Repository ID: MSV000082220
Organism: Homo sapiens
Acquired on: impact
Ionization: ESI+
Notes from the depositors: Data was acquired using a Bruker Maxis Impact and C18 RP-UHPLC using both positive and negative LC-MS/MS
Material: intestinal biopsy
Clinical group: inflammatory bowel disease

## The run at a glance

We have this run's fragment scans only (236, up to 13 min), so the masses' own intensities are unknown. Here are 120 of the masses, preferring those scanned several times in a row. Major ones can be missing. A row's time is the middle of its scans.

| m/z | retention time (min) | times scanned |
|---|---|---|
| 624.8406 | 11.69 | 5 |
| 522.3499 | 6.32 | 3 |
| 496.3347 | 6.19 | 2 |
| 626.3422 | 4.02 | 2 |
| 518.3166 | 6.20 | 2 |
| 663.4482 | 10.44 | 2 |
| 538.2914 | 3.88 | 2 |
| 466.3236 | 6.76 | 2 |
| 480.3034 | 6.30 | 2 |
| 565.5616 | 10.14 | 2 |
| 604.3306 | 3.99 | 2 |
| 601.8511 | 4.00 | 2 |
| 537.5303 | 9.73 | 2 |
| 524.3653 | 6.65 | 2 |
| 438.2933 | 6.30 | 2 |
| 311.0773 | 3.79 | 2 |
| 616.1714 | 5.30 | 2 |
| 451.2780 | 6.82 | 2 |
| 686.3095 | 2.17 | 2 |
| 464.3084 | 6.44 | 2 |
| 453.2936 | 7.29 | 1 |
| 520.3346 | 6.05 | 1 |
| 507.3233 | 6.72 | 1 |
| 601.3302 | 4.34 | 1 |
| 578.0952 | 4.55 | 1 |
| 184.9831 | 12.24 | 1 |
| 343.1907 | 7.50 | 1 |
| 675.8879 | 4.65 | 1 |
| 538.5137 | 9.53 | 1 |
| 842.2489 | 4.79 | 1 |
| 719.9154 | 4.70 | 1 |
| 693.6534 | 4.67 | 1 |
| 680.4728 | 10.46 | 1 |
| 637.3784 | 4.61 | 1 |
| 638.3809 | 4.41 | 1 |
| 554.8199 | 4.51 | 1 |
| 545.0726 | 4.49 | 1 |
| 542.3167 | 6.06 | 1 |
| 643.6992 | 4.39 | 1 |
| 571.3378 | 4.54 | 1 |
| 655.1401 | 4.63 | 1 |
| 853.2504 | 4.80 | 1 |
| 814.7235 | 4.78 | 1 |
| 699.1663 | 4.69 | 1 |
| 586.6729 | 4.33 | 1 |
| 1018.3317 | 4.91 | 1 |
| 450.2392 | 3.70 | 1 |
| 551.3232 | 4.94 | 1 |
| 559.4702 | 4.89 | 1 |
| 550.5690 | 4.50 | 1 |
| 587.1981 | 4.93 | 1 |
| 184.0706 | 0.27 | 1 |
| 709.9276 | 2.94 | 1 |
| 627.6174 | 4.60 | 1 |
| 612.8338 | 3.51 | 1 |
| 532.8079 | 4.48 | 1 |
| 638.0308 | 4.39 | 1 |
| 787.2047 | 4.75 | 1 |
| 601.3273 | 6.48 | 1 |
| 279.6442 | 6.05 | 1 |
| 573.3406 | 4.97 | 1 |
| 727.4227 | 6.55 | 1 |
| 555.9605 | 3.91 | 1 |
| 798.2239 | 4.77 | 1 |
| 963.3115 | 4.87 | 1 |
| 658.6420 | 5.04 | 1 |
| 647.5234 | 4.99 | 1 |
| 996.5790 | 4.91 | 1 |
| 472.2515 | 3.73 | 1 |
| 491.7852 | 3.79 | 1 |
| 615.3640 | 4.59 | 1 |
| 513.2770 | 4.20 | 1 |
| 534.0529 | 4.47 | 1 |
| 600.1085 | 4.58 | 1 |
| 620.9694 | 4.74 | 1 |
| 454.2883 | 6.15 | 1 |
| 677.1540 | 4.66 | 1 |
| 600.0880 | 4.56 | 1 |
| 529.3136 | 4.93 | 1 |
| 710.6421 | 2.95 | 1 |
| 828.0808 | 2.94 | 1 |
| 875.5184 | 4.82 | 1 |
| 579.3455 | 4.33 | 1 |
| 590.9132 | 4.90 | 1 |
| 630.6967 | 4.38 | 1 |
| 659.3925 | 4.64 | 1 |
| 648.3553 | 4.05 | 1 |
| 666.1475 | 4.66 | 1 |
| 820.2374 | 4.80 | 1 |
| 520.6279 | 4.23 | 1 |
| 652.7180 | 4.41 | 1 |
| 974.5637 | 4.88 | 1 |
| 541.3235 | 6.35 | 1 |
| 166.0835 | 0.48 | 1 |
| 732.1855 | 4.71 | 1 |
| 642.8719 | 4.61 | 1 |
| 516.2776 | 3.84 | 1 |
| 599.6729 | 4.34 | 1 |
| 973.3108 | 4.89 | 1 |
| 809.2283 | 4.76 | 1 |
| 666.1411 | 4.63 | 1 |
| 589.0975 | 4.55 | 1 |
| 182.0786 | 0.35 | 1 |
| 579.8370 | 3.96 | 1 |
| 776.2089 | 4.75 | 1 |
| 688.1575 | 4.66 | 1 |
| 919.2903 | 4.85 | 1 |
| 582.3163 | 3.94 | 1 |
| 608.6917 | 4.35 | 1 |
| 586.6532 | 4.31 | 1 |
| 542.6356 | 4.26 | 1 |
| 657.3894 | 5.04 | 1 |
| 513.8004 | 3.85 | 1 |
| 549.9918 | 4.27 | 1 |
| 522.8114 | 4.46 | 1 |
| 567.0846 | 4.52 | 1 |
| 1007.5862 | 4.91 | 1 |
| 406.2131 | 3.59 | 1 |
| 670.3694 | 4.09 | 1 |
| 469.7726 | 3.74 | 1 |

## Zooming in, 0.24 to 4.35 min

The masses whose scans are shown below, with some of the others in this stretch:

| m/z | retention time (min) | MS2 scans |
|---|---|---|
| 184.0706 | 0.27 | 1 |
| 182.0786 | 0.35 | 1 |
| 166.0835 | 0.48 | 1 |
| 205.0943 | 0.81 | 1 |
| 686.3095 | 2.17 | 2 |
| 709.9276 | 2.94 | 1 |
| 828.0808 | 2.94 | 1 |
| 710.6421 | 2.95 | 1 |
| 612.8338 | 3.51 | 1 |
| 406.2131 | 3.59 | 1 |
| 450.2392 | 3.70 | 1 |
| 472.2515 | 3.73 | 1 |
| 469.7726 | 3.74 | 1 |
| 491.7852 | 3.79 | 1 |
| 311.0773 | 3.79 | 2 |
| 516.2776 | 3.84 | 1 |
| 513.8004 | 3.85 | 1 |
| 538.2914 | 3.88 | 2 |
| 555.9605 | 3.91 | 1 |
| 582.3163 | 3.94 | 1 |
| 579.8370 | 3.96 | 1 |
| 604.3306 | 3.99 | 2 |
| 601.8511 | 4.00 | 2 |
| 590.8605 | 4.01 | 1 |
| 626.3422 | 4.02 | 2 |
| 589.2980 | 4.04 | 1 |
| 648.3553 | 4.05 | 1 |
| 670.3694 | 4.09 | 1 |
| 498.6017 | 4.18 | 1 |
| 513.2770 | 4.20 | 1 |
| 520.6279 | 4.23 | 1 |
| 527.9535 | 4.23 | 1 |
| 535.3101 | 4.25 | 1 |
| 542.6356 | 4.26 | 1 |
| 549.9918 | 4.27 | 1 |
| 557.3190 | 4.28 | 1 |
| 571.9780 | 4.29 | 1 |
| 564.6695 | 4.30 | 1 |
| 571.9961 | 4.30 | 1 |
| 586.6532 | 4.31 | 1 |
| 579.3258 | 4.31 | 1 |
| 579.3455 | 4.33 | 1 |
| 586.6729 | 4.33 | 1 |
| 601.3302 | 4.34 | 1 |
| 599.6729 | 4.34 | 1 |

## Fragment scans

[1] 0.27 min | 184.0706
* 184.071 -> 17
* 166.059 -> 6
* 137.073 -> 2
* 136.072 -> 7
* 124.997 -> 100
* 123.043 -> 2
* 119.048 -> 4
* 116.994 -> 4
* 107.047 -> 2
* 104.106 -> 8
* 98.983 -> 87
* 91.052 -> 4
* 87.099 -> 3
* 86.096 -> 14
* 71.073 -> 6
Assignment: The ion is C5H15NO4P+.
Peak formulas, by exact mass:
  184.071: precursor
  104.106: C5H14NO+
  98.983: H4O4P+
  86.096: C5H12N+

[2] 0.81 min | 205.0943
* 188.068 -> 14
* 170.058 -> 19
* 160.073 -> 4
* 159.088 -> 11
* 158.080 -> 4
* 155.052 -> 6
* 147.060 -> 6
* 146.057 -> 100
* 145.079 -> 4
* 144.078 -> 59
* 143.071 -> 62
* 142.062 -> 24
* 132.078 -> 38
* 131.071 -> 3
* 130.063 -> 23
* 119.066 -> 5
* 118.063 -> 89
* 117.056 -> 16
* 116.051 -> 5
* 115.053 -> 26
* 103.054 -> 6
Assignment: The ion is C11H13N2O2+. This scan alone may not settle the call.

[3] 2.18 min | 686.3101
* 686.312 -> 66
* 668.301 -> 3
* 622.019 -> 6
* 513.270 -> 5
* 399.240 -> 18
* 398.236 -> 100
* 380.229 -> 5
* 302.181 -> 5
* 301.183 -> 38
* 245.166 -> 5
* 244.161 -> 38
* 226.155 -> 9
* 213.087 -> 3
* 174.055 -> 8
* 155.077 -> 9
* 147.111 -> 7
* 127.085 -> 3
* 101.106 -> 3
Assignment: C29H48N7O10S+; most likely C29H47N7O10S as [M+H]+. No structure assigned. This scan alone may not settle the call.
Candidates for C29H47N7O10S [M+H]+, with the chance of each:
  CSCCC(NC(C)=O)C(=O)NC(CC(=O)O)C(=O)N1CCCC1C(=O)NCC(=O)N1CCCC1C(=O)NC(CCCCN)C(=O)O (in silico) (15%)
  none of these (85%)
Peak formulas, by exact mass:
  686.312: precursor
  244.161: C10H22N5S+
  226.155: C11H20N3O2+

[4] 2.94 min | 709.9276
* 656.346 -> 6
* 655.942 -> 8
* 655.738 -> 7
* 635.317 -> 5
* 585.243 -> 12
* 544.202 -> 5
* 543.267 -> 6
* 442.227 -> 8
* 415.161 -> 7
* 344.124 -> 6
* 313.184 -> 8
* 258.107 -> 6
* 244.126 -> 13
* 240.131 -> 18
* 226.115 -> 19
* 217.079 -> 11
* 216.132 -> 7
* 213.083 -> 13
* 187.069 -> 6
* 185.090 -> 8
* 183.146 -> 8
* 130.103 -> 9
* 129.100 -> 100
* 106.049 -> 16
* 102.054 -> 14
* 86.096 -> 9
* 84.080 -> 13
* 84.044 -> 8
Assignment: Fragments with one fitting formula: 106.049 C3H8NO3+, 102.054 C4H8NO2+, 86.096 C5H12N+, 84.080 C5H10N+.

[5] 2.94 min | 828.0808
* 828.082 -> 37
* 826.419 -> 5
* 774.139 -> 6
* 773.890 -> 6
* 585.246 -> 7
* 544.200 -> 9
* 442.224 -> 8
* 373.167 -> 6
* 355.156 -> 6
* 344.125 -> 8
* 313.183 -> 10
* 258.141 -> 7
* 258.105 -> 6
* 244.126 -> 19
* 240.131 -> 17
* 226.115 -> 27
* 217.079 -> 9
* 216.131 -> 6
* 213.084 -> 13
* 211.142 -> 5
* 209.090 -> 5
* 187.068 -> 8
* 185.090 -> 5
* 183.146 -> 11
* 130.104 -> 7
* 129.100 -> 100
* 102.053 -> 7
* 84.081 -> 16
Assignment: Fragments with one fitting formula: 102.053 C4H8NO2+, 84.081 C5H10N+.

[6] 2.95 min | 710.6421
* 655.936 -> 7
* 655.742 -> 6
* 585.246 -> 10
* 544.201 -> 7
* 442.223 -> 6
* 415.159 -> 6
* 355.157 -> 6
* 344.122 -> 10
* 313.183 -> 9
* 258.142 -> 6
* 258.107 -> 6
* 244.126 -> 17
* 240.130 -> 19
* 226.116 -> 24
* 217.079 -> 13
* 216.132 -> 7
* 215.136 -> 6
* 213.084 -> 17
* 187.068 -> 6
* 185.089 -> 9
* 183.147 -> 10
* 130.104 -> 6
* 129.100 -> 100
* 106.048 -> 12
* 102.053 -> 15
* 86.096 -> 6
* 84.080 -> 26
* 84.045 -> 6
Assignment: Fragments with one fitting formula: 106.048 C3H8NO3+, 102.053 C4H8NO2+, 86.096 C5H12N+, 84.080 C5H10N+, 84.045 C4H6NO+.

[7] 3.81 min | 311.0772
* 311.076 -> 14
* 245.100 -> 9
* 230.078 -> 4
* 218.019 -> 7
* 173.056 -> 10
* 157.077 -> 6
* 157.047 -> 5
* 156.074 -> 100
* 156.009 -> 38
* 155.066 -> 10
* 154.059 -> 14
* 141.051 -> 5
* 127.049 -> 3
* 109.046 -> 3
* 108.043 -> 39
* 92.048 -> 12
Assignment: The ion is C12H15N4O4S+. This scan alone may not settle the call. Some main peaks are unassigned, so the spectrum may be mixed.

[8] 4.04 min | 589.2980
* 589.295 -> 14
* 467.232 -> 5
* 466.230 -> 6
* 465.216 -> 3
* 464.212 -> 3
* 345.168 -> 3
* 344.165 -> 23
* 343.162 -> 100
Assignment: Tentatively C=CC1=C(C)C(CC2=NC(=Cc3[nH]c(CC4NC(=O)C(C)=C4CC)c(C)c3CCC(=O)O)C(CCC(=O)O)=C2C)NC1=O (C33H40N4O6, [M+H]+). Likely class: Tetrapyrroles and derivatives.
Candidates for C33H40N4O6 [M+H]+, with the chance of each:
  C=CC1=C(C)C(CC2=NC(=Cc3[nH]c(CC4NC(=O)C(C)=C4CC)c(C)c3CCC(=O)O)C(CCC(=O)O)=C2C)NC1=O (59%)
  none of these (41%)
Peak formulas, by exact mass:
  589.295: precursor
  466.230: C26H32N3O5+

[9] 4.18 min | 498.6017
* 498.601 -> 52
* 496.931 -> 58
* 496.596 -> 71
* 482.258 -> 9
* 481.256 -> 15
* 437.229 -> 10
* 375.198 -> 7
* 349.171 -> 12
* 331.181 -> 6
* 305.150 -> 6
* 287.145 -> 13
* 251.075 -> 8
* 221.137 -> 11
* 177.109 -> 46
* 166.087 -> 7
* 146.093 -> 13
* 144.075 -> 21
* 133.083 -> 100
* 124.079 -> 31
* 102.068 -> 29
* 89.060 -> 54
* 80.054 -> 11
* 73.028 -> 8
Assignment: Fragments with one fitting formula: 144.075 C5H10N3O2+, 89.060 C4H9O2+, 73.028 C3H5O2+.

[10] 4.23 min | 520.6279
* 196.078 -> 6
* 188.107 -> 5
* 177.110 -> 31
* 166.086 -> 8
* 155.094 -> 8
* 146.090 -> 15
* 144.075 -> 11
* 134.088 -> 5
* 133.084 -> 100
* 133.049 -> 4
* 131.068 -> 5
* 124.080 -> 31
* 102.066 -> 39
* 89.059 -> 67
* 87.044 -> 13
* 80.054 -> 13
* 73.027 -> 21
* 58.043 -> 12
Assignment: Fragments with one fitting formula: 89.059 C4H9O2+, 87.044 C4H7O2+, 73.027 C3H5O2+.

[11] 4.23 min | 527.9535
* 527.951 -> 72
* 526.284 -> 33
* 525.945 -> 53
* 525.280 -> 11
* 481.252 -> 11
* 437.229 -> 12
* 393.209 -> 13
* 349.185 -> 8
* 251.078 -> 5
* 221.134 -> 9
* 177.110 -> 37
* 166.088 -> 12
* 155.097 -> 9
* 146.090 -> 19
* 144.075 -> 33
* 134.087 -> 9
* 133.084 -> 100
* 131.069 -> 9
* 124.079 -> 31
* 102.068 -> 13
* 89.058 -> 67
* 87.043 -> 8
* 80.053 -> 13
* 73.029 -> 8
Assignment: Fragments with one fitting formula: 89.058 C4H9O2+, 87.043 C4H7O2+, 73.029 C3H5O2+.

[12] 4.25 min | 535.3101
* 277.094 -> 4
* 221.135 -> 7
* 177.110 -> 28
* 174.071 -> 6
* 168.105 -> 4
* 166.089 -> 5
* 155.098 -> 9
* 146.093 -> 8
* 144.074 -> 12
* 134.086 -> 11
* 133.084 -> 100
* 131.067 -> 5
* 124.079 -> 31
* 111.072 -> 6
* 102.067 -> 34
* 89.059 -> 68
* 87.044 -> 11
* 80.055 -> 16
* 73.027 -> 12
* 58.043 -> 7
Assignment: Fragments with one fitting formula: 89.059 C4H9O2+, 87.044 C4H7O2+, 73.027 C3H5O2+.

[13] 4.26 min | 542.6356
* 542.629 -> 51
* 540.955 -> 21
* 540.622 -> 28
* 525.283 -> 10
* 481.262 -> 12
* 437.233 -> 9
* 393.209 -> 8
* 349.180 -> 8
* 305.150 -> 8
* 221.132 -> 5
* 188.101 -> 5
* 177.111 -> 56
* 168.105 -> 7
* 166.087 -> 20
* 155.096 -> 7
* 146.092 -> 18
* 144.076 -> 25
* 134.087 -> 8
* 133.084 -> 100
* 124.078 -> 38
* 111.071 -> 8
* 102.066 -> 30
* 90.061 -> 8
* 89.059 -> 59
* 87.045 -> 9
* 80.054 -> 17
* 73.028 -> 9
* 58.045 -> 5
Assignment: Fragments with one fitting formula: 89.059 C4H9O2+, 87.045 C4H7O2+, 73.028 C3H5O2+.

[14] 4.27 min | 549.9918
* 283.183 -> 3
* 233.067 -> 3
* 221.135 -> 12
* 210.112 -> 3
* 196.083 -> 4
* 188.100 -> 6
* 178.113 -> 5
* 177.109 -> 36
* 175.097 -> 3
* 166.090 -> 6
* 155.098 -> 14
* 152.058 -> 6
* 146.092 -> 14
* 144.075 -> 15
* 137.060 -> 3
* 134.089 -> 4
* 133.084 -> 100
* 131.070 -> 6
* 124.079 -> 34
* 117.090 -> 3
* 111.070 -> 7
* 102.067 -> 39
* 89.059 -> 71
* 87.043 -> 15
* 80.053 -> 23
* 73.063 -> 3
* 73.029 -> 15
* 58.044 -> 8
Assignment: Fragments with one fitting formula: 144.075 C5H10N3O2+, 89.059 C4H9O2+, 87.043 C4H7O2+, 73.029 C3H5O2+.

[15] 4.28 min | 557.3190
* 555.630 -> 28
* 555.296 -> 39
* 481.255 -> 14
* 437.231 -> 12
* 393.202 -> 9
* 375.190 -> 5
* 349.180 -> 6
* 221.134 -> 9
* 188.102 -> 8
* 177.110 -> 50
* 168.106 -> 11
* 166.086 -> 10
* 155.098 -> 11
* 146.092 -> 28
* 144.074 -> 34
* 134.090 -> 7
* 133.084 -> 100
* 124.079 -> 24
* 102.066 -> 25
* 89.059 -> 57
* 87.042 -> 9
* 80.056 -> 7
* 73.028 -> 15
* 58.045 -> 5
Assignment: Fragments with one fitting formula: 89.059 C4H9O2+, 87.042 C4H7O2+, 73.028 C3H5O2+.

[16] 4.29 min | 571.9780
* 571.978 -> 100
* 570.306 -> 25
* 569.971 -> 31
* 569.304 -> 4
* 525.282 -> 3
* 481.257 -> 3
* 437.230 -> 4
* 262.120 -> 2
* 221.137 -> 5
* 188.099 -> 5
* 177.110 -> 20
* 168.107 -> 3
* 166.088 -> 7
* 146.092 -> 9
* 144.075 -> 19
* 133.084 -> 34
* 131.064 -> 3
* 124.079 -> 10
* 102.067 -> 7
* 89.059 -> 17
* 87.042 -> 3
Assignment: Fragments with one fitting formula: 89.059 C4H9O2+, 87.042 C4H7O2+.

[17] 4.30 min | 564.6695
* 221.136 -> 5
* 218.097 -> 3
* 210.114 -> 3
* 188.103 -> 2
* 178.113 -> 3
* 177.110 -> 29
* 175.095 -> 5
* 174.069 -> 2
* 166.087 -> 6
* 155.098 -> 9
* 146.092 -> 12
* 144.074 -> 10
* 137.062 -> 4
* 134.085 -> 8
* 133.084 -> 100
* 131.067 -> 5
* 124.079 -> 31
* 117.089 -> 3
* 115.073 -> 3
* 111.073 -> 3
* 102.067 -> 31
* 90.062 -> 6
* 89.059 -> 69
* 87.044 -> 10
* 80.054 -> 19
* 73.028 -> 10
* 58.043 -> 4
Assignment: Fragments with one fitting formula: 89.059 C4H9O2+, 87.044 C4H7O2+, 73.028 C3H5O2+.

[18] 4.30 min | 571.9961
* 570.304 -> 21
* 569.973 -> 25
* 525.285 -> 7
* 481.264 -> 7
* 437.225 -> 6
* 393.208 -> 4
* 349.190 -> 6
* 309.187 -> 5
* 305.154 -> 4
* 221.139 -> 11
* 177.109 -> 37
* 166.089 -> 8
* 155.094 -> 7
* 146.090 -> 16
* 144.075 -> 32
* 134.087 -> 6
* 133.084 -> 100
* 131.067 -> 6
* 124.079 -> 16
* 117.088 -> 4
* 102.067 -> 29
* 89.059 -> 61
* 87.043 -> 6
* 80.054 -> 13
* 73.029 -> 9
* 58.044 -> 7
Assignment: Fragments with one fitting formula: 89.059 C4H9O2+, 87.043 C4H7O2+, 73.029 C3H5O2+.

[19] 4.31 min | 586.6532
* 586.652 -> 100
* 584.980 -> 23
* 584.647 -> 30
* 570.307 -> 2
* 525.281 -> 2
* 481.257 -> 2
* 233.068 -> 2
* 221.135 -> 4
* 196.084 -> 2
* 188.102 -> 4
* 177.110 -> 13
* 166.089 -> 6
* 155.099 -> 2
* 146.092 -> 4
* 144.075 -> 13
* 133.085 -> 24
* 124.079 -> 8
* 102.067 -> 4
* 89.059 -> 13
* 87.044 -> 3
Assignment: Fragments with one fitting formula: 144.075 C5H10N3O2+, 89.059 C4H9O2+, 87.044 C4H7O2+.

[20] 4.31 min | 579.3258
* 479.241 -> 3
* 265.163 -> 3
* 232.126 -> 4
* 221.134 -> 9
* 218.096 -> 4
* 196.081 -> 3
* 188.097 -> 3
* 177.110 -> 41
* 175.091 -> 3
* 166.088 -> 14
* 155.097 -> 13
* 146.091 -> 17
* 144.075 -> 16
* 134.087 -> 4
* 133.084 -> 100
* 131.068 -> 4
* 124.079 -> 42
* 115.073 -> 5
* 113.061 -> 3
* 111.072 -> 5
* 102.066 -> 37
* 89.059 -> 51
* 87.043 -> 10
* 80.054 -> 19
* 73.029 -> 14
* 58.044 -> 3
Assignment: Fragments with one fitting formula: 144.075 C5H10N3O2+, 89.059 C4H9O2+, 87.043 C4H7O2+, 73.029 C3H5O2+.

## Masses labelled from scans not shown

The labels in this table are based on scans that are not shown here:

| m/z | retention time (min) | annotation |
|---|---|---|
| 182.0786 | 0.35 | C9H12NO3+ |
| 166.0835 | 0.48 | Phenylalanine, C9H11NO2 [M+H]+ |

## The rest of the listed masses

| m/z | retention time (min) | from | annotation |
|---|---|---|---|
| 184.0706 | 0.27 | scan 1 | C5H15NO4P+ |
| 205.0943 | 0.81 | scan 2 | probably C11H13N2O2+ |
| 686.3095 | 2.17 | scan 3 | probably C29H47N7O10S [M+H]+ |
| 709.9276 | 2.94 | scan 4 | unknown |
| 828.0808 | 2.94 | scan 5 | unknown |
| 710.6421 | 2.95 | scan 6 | unknown |
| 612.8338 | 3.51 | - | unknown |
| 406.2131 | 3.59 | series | probably a PEG-type polymer or detergent, in a series 44.026 Da apart in neutral mass |
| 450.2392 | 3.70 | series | probably a PEG-type polymer or detergent, in a series 44.026 Da apart in neutral mass |
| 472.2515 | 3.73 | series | probably a PEG-type polymer or detergent, in a series 44.026 Da apart in neutral mass |
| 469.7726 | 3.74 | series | probably a PEG-type polymer or detergent, in a series 44.026 Da apart in neutral mass |
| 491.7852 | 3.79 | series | probably a PEG-type polymer or detergent, in a series 44.026 Da apart in neutral mass |
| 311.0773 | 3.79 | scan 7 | probably C12H15N4O4S+ (the spectrum may be mixed) |
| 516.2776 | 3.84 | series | probably a PEG-type polymer or detergent, in a series 44.026 Da apart in neutral mass |
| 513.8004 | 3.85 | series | probably a PEG-type polymer or detergent, in a series 44.026 Da apart in neutral mass |
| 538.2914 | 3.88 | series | probably a PEG-type polymer or detergent, in a series 44.026 Da apart in neutral mass |
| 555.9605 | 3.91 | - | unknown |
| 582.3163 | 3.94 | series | probably a PEG-type polymer or detergent, in a series 44.026 Da apart in neutral mass |
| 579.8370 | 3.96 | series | probably a PEG-type polymer or detergent, in a series 44.026 Da apart in neutral mass |
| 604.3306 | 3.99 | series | probably a PEG-type polymer or detergent, in a series 44.026 Da apart in neutral mass |
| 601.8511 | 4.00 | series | probably a PEG-type polymer or detergent, in a series 44.026 Da apart in neutral mass |
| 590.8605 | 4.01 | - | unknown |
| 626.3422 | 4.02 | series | probably a PEG-type polymer or detergent, in a series 44.026 Da apart in neutral mass |
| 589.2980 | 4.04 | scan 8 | tentatively C=CC1=C(C)C(CC2=NC(=Cc3[nH]c(CC4NC(=O)C(C)=C4CC)c(C)c3CCC(=O)O)C(CCC(=O)O)=C2C)NC1=O, C33H40N4O6 [M+H]+ |
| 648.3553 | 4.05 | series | probably a PEG-type polymer or detergent, in a series 44.026 Da apart in neutral mass |
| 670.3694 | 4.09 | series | probably a PEG-type polymer or detergent, in a series 44.026 Da apart in neutral mass |
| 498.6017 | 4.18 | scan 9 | unknown |
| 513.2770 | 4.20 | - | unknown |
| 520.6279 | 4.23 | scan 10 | unknown |
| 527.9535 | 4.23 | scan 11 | unknown |
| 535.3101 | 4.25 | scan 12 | unknown |
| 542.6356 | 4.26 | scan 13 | unknown |
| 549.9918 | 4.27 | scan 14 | unknown |
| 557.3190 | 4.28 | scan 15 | unknown |
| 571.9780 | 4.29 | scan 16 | unknown |
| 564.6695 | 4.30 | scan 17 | unknown |
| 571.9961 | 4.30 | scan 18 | unknown |
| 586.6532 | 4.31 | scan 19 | unknown |
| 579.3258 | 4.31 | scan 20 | unknown |
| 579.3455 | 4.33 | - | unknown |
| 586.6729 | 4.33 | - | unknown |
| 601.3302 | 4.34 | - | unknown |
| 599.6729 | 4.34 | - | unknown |